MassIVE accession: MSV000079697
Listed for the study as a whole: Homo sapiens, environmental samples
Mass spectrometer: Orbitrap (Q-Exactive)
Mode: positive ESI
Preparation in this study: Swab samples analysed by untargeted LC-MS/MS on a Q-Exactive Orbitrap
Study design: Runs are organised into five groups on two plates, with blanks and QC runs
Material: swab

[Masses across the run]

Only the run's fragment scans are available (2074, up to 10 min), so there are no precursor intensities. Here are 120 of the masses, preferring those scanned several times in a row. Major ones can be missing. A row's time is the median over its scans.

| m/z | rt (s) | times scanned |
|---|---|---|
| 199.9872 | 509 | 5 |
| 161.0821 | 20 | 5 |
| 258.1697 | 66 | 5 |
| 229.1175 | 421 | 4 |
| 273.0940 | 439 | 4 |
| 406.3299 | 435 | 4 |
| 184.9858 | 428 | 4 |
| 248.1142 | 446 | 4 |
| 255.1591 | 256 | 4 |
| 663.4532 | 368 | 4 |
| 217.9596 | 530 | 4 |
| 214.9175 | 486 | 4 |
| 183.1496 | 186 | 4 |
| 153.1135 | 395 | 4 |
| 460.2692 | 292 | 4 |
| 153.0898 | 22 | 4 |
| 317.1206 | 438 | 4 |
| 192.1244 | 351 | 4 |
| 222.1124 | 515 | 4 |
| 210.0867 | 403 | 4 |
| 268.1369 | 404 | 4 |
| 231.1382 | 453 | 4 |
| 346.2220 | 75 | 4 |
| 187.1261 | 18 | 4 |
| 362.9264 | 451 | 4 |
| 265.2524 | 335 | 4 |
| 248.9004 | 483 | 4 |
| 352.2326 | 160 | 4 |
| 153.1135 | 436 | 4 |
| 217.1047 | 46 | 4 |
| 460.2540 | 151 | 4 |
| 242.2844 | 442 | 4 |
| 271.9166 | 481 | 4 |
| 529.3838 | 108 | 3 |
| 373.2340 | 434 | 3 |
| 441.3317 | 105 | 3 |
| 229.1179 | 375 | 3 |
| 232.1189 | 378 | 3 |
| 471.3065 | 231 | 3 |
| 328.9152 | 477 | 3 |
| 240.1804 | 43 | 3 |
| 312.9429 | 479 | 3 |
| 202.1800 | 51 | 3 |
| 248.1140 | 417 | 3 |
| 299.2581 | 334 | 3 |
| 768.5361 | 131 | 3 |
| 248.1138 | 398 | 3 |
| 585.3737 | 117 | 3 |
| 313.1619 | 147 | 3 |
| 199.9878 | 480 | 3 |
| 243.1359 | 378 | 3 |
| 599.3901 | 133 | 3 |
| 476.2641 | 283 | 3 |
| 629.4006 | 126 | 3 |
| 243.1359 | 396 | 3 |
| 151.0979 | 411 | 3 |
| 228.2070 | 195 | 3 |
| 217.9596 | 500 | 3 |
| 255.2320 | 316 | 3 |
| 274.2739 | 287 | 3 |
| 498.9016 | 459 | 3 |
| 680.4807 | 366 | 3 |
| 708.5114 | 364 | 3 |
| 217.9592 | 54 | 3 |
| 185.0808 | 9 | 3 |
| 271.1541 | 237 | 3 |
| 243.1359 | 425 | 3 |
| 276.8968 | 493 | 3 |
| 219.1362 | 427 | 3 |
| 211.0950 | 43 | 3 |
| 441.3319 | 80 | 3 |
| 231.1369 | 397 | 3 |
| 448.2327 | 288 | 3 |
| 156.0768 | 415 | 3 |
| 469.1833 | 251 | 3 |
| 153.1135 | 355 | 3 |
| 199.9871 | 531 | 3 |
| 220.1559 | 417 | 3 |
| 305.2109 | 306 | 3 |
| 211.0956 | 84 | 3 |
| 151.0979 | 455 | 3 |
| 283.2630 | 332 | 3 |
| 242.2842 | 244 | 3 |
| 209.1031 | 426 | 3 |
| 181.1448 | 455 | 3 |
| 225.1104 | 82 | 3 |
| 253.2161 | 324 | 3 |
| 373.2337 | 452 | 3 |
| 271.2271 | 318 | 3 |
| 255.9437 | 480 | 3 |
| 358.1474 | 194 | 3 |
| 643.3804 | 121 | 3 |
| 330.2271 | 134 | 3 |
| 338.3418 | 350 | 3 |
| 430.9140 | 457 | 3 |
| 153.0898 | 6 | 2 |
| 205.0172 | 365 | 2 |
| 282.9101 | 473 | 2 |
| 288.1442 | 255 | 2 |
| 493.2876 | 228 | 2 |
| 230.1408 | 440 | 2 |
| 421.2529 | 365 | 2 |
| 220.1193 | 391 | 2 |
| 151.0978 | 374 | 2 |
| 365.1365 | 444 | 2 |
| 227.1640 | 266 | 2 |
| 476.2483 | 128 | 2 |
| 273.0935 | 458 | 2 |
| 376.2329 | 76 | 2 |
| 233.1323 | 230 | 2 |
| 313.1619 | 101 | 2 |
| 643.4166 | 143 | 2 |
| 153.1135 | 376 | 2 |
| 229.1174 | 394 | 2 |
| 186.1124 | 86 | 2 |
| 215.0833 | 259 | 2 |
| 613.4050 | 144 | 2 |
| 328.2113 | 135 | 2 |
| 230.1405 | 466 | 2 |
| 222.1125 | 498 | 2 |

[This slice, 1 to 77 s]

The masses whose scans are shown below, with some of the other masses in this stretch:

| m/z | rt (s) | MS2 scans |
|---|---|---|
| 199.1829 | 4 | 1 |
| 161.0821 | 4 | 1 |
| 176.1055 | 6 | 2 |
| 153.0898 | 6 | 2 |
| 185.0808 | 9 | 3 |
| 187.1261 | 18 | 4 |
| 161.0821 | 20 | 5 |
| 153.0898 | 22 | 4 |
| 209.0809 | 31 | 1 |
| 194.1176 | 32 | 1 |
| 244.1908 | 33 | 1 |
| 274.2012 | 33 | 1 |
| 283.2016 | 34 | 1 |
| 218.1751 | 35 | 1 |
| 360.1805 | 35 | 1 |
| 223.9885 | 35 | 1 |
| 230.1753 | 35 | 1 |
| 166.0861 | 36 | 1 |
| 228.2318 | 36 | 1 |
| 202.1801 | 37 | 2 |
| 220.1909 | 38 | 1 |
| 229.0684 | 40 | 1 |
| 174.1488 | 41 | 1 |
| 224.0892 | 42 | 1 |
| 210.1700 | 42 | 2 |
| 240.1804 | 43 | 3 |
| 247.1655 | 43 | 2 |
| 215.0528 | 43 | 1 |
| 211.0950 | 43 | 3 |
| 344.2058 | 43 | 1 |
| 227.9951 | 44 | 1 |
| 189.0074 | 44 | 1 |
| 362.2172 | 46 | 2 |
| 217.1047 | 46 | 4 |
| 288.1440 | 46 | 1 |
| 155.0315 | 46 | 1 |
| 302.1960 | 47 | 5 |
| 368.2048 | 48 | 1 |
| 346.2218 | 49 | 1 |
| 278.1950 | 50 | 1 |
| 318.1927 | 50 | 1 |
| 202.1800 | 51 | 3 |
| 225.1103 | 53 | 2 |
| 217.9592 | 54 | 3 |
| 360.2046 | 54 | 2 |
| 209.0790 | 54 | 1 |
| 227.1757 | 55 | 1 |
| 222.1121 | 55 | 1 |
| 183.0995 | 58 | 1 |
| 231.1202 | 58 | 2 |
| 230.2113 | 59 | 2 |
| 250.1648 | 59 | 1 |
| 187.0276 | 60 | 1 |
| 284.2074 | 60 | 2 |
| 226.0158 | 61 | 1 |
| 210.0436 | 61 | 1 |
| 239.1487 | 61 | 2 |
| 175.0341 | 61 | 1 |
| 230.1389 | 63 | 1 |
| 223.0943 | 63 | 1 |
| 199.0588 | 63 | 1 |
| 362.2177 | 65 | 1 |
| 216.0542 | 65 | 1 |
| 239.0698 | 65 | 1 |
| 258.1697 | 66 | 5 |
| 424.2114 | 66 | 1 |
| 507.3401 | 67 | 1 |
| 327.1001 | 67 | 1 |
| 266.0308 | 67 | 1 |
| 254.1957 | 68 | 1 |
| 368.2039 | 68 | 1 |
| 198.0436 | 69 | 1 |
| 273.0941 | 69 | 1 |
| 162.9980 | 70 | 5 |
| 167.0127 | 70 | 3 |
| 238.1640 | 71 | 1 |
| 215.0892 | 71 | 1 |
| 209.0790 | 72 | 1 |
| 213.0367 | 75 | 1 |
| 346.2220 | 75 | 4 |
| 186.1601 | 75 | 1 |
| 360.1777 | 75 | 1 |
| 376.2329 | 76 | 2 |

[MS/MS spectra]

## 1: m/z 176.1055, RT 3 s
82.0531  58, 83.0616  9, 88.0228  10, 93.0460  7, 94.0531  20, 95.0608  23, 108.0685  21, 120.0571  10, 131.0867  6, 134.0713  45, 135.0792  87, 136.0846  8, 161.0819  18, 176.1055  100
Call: Fragments with one fitting formula: 134.0713 C7H8N3+. No confident formula. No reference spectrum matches.

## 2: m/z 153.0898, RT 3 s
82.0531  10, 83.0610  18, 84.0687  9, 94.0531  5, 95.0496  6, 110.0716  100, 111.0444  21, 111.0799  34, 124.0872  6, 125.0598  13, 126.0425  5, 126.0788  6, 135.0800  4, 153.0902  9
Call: Ion C9H13O2+, likely [M+H]+ of C9H12O2; structure open.

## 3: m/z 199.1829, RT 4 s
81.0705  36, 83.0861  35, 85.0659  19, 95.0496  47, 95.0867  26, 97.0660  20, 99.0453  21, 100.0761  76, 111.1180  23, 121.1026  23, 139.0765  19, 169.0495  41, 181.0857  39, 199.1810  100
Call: Fragments with one fitting formula: 100.0761 C5H10NO+, 83.0861 C6H11+, 81.0705 C6H9+. No confident formula. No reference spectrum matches.

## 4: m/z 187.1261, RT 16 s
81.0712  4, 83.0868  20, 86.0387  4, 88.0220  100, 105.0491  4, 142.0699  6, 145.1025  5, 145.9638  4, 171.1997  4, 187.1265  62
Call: [M+H]+ of C9H18N2S, probably 3-cyclohexyl-1,1-dimethylthiourea, CN(C)C(=S)NC1CCCCC1.
Annotated peaks:
  187.1265 precursor
  142.0699 C7H12NS+ loss of C2H7N
  105.0491 C3H9N2S+ loss of C6H10
  88.0220 C3H6NS+ loss of C6H13N
Chance of each structure for C9H18N2S [M+H]+:
  3-cyclohexyl-1,1-dimethylthiourea, CN(C)C(=S)NC1CCCCC1, p=74%
  something else, p=26%

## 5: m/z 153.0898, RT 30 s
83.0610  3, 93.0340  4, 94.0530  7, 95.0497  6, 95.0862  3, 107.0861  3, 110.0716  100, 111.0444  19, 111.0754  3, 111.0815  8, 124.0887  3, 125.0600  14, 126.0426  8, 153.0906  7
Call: Ion C9H13O2+, likely [M+H]+ of C9H12O2; structure open.

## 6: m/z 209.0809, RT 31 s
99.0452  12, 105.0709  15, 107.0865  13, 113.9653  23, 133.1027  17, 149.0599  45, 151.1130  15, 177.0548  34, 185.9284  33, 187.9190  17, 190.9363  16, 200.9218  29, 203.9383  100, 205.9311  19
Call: Composition C11H13O4+; not identified further. Some main peaks are unassigned, so the spectrum may be mixed.

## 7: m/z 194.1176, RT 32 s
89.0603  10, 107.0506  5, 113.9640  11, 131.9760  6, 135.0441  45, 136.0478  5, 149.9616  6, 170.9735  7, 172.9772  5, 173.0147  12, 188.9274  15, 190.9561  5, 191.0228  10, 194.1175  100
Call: Composition C11H16NO2+; not identified further.

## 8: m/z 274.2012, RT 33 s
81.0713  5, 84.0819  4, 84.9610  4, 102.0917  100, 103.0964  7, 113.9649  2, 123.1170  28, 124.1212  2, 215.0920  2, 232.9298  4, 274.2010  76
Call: Ion formula probably C14H28NO4+. A better scan would help confirm this.
Annotated peaks:
  274.2010 precursor
  102.0917 C5H12NO+

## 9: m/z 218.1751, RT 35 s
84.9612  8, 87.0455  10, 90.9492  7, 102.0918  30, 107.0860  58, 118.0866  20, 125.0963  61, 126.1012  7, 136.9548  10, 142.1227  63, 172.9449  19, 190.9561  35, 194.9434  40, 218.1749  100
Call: Ion C11H24NO3+, likely [M+H]+ of C11H23NO3; structure open.
Annotated peaks:
  218.1749 precursor
  142.1227 C8H16NO+ loss of C3H8O2
  125.0963 C8H13O+
  118.0866 C5H12NO2+
  107.0860 C8H11+
  102.0918 C5H12NO+

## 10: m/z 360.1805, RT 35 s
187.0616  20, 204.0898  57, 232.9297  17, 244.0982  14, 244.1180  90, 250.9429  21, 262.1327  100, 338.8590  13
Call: Ion formula probably C20H26NO5+. A better scan would help confirm this.

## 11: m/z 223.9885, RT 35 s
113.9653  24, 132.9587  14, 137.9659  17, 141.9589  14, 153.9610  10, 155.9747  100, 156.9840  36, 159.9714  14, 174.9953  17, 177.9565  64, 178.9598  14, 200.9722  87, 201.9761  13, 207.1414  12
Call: Reads as inorganic or metal-containing ion.

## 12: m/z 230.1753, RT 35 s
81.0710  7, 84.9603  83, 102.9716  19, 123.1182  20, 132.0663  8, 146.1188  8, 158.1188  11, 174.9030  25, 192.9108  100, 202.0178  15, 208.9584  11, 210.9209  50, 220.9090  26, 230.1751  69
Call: Composition C12H24NO3+; not identified further. A better scan would help confirm this. Some main peaks are unassigned, so the spectrum may be mixed.

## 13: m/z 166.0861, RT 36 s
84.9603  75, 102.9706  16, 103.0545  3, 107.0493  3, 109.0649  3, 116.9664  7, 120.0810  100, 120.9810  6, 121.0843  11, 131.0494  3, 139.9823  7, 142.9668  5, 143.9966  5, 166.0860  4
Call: [M+H]+ of C9H11NO2, probably Phenylalanine, NC(Cc1ccccc1)C(=O)O. Some main peaks are unassigned, so the spectrum may be mixed.

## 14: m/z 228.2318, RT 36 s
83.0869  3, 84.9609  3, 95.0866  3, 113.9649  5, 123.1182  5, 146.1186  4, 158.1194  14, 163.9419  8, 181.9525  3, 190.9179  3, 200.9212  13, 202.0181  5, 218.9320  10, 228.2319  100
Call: Ion formula probably C14H30NO+. A better scan would help confirm this.

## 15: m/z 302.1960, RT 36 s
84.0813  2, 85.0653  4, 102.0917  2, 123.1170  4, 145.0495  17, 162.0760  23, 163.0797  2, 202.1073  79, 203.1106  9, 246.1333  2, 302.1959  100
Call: [M+H]+ of C15H27NO5, probably CC1(C)CC(O)CC(C)(C)N1CCOC(=O)CCC(=O)O.
Annotated peaks:
  302.1959 precursor
  202.1073 C9H16NO4+
  162.0760 C6H12NO4+
  145.0495 C6H9O4+ from *CCOC(=O)CCC(=O)O
  85.0653 C5H9O+
Chance of each structure for C15H27NO5 [M+H]+:
  CC1(C)CC(O)CC(C)(C)N1CCOC(=O)CCC(=O)O, p=73%
  something else, p=27%

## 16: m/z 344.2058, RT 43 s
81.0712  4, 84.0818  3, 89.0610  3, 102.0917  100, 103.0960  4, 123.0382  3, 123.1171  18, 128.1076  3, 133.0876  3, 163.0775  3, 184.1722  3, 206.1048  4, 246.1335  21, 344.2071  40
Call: Fragments with one fitting formula: 102.0917 C5H12NO+. Tentative formulas, best first: C17H30NO6+, score 0.44. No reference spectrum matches.

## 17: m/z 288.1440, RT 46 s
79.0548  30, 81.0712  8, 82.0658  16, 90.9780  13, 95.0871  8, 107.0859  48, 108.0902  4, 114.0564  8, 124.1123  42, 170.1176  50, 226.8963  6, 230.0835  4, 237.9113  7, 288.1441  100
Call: Tentative formulas, best first: C13H22NO6+, score 0.54. Under C13H22NO6+: assigned product ions: 170.1176 C9H16NO2+, 107.0859 C8H11+, 79.0548 C6H7+. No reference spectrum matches.

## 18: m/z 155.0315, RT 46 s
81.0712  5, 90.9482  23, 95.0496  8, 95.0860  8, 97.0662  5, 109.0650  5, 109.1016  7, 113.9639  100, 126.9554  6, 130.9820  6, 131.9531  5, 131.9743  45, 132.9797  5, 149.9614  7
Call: No confident formula. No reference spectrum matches.

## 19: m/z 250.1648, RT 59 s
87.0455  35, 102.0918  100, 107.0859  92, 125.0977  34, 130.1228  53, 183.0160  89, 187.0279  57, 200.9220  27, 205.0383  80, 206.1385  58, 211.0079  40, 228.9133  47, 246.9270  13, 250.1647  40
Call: Ion formula probably C11H24NO5+. Some main peaks are unassigned, so the spectrum may be mixed.

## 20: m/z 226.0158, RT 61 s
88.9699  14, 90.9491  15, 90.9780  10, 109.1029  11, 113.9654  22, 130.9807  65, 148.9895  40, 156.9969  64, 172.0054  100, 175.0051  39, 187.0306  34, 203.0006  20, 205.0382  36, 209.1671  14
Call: Probably not a sample metabolite as such: iron adduct ion, FeC5H15N2O2Cl+.

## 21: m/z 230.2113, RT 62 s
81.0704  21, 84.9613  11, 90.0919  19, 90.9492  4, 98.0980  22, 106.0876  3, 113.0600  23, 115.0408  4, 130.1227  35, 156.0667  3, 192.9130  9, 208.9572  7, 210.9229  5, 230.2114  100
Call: Ion C13H28NO2+, likely [M+H]+ of C13H27NO2; structure open.
Annotated peaks:
  230.2114 precursor
  130.1227 C7H16NO+
  113.0600 C6H9O2+
  90.0919 C4H12NO+
  81.0704 C6H9+

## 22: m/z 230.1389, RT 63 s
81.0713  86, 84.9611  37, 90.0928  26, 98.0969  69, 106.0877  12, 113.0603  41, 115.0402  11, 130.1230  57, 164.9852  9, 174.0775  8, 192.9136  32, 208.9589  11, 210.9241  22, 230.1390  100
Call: Ion formula probably C11H20NO4+.

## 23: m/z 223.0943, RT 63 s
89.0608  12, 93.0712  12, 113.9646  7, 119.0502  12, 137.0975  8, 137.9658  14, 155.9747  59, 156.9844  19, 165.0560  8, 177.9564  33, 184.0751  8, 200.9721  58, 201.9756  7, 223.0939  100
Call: Ion formula probably C10H16NaO4+. A better scan would help confirm this. Some main peaks are unassigned, so the spectrum may be mixed.

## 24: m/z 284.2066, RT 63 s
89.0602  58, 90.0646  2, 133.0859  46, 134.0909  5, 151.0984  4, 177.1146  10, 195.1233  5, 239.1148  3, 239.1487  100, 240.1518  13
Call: Tentatively 3,6,9,12,15-Pentaoxaheptadecan-1-ol, CCOCCOCCOCCOCCOCCO (C12H26O6, [M+NH4]+). Likely class: Organooxygen compounds.
Annotated peaks:
  239.1487 C10H23O6+ loss of C2H7N
  195.1233 C8H19O5+ loss of C4H11NO
  133.0859 C6H13O3+
  89.0602 C4H9O2+
Chance of each structure for C12H26O6 [M+NH4]+:
  3,6,9,12,15-Pentaoxaheptadecan-1-ol, CCOCCOCCOCCOCCOCCO, p=55%
  something else, p=45%

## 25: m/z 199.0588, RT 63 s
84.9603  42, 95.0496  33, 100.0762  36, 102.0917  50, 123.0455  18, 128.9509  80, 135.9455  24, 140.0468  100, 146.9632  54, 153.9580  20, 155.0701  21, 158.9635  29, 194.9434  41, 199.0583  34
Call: Losses from the precursor: CO2 to 155.0701. Fragments with one fitting formula: 95.0496 C6H7O+. No confident formula. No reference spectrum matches.

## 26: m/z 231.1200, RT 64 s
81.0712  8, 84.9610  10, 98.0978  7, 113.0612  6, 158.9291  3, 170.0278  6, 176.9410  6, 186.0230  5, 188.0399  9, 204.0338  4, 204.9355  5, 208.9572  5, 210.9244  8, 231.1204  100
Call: Composition C9H20NaO5+; not identified further. This ion alone may not settle the call.

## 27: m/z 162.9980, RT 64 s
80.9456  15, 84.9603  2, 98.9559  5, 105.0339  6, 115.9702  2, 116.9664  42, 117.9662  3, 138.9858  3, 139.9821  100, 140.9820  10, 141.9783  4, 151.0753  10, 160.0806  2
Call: Reads as inorganic or metal-containing ion.

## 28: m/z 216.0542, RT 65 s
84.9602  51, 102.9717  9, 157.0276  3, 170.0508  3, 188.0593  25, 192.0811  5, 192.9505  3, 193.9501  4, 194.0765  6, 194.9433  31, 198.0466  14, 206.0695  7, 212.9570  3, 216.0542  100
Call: Probably not a sample metabolite as such: calcium adduct ion, CaC8H13N2ONa+.

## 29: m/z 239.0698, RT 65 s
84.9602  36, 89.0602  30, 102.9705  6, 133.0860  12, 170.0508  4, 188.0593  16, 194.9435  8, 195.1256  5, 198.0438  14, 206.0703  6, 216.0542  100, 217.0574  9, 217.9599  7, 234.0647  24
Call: Probably not a sample metabolite as such: calcium adduct ion, CaC9H15N2O3+.

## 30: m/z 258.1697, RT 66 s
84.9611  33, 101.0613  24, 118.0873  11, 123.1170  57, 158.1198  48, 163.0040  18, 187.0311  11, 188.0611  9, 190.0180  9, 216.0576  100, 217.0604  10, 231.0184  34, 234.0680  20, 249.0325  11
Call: Fragments with one fitting formula: 118.0873 C5H12NO2+. No confident formula. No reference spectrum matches.

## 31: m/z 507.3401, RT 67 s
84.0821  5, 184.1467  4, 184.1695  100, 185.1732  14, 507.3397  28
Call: Ion formula probably C26H48N2NaO6+. This ion alone may not settle the call.
Annotated peaks:
  507.3397 precursor
  184.1695 C11H22NO+

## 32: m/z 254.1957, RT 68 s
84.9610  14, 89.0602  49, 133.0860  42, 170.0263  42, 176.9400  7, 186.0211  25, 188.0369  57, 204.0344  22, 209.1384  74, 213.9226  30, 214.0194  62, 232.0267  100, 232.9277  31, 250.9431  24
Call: Ion formula probably C11H28NO5+. A better scan would help confirm this. Some main peaks are unassigned, so the spectrum may be mixed.

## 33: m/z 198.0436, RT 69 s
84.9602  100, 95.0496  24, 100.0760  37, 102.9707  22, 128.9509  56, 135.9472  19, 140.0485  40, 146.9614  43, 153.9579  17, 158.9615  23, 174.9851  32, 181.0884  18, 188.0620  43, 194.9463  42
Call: Fragments with one fitting formula: 100.0760 C5H10NO+, 95.0496 C6H7O+. No confident formula. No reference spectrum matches.

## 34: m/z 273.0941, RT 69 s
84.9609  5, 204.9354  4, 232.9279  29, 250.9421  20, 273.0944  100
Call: Reads as inorganic or metal-containing ion.

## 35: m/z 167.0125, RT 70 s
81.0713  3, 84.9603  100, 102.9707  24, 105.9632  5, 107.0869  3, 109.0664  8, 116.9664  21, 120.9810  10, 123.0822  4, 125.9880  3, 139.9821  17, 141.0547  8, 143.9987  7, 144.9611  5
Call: Reads as inorganic or metal-containing ion.

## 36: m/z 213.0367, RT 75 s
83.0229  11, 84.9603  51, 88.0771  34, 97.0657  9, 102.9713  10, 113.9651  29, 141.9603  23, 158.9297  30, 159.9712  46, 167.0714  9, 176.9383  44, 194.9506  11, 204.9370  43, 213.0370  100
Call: No confident formula. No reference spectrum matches.

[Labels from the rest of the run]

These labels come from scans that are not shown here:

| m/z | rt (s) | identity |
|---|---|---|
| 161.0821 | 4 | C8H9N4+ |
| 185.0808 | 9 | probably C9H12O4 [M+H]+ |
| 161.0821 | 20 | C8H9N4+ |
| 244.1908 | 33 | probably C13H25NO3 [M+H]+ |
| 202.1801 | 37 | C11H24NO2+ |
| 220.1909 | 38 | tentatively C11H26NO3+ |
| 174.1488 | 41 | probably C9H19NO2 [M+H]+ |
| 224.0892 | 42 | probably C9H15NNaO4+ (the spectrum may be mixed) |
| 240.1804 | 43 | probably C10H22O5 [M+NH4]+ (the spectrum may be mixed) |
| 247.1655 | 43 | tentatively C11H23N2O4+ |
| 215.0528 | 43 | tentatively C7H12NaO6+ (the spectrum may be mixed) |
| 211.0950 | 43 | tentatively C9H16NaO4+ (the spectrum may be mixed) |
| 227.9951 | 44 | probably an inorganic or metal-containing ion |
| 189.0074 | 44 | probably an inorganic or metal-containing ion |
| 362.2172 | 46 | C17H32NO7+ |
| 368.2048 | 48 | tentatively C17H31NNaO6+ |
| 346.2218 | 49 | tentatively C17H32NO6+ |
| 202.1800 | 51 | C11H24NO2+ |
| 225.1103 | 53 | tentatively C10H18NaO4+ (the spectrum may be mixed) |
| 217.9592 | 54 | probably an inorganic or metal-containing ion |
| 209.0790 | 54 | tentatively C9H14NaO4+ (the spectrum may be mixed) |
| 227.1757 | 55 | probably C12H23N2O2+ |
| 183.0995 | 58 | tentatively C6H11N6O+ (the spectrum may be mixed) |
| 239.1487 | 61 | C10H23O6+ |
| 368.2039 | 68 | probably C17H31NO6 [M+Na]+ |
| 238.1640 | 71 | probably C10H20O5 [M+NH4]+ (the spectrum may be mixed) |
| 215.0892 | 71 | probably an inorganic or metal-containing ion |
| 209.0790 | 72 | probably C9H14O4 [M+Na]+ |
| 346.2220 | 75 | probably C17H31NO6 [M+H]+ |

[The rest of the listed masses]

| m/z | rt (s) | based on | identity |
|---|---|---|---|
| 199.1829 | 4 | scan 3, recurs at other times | unlabelled (perhaps background, or a peak's tail) |
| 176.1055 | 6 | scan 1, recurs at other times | unlabelled (perhaps background, or a peak's tail) |
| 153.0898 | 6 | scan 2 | probably C9H12O2 [M+H]+ |
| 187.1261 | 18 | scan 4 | likely 3-cyclohexyl-1,1-dimethylthiourea, C9H18N2S [M+H]+ |
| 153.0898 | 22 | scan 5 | probably C9H12O2 [M+H]+ |
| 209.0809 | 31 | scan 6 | probably C11H13O4+ (the spectrum may be mixed) |
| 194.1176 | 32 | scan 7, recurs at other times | probably C11H16NO2+ (perhaps background, or a peak's tail) |
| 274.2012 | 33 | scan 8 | tentatively C14H28NO4+ |
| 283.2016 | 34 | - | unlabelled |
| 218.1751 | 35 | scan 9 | probably C11H23NO3 [M+H]+ |
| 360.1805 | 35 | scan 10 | tentatively C20H26NO5+ |
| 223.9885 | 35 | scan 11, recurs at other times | probably an inorganic or metal-containing ion (perhaps background, or a peak's tail) |
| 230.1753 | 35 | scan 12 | probably C12H24NO3+ (the spectrum may be mixed) |
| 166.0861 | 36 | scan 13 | likely Phenylalanine, C9H11NO2 [M+H]+ (the spectrum may be mixed) |
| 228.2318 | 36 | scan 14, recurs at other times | tentatively C14H30NO+ (perhaps background, or a peak's tail) |
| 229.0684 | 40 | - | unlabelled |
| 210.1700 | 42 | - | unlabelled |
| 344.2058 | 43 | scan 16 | unlabelled |
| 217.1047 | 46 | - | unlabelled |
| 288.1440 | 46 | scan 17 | unlabelled |
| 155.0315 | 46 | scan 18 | unlabelled |
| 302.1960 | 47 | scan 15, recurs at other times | likely CC1(C)CC(O)CC(C)(C)N1CCOC(=O)CCC(=O)O, C15H27NO5 [M+H]+, usually a lab contaminant (perhaps background, or a peak's tail) |
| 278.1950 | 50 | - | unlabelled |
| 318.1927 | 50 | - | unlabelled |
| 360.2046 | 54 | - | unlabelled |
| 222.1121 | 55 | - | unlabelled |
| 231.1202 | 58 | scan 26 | probably C9H20NaO5+ |
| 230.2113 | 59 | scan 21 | probably C13H27NO2 [M+H]+ |
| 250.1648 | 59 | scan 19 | tentatively C11H24NO5+ (the spectrum may be mixed) |
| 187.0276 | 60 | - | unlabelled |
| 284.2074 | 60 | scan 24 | tentatively 3,6,9,12,15-Pentaoxaheptadecan-1-ol, C12H26O6 [M+NH4]+, usually a lab contaminant |
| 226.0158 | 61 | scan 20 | probably an iron adduct ion |
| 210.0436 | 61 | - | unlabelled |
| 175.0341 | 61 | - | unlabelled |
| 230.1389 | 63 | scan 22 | tentatively C11H20NO4+ |
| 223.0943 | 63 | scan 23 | tentatively C10H16NaO4+ (the spectrum may be mixed) |
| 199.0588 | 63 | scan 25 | unlabelled |
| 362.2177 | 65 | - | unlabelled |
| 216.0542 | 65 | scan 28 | probably a calcium adduct ion |
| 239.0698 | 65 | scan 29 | probably a calcium adduct ion |
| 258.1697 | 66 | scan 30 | unlabelled |
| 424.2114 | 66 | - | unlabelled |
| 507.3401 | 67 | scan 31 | tentatively C26H48N2NaO6+ |
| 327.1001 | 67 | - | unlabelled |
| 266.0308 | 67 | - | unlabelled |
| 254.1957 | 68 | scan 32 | tentatively C11H28NO5+ (the spectrum may be mixed) |
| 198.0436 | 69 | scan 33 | unlabelled |
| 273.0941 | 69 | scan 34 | probably an inorganic or metal-containing ion |
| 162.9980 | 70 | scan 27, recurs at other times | probably an inorganic or metal-containing ion (perhaps background, or a peak's tail) |
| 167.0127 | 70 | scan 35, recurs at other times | probably an inorganic or metal-containing ion (perhaps background, or a peak's tail) |
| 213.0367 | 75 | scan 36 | unlabelled |
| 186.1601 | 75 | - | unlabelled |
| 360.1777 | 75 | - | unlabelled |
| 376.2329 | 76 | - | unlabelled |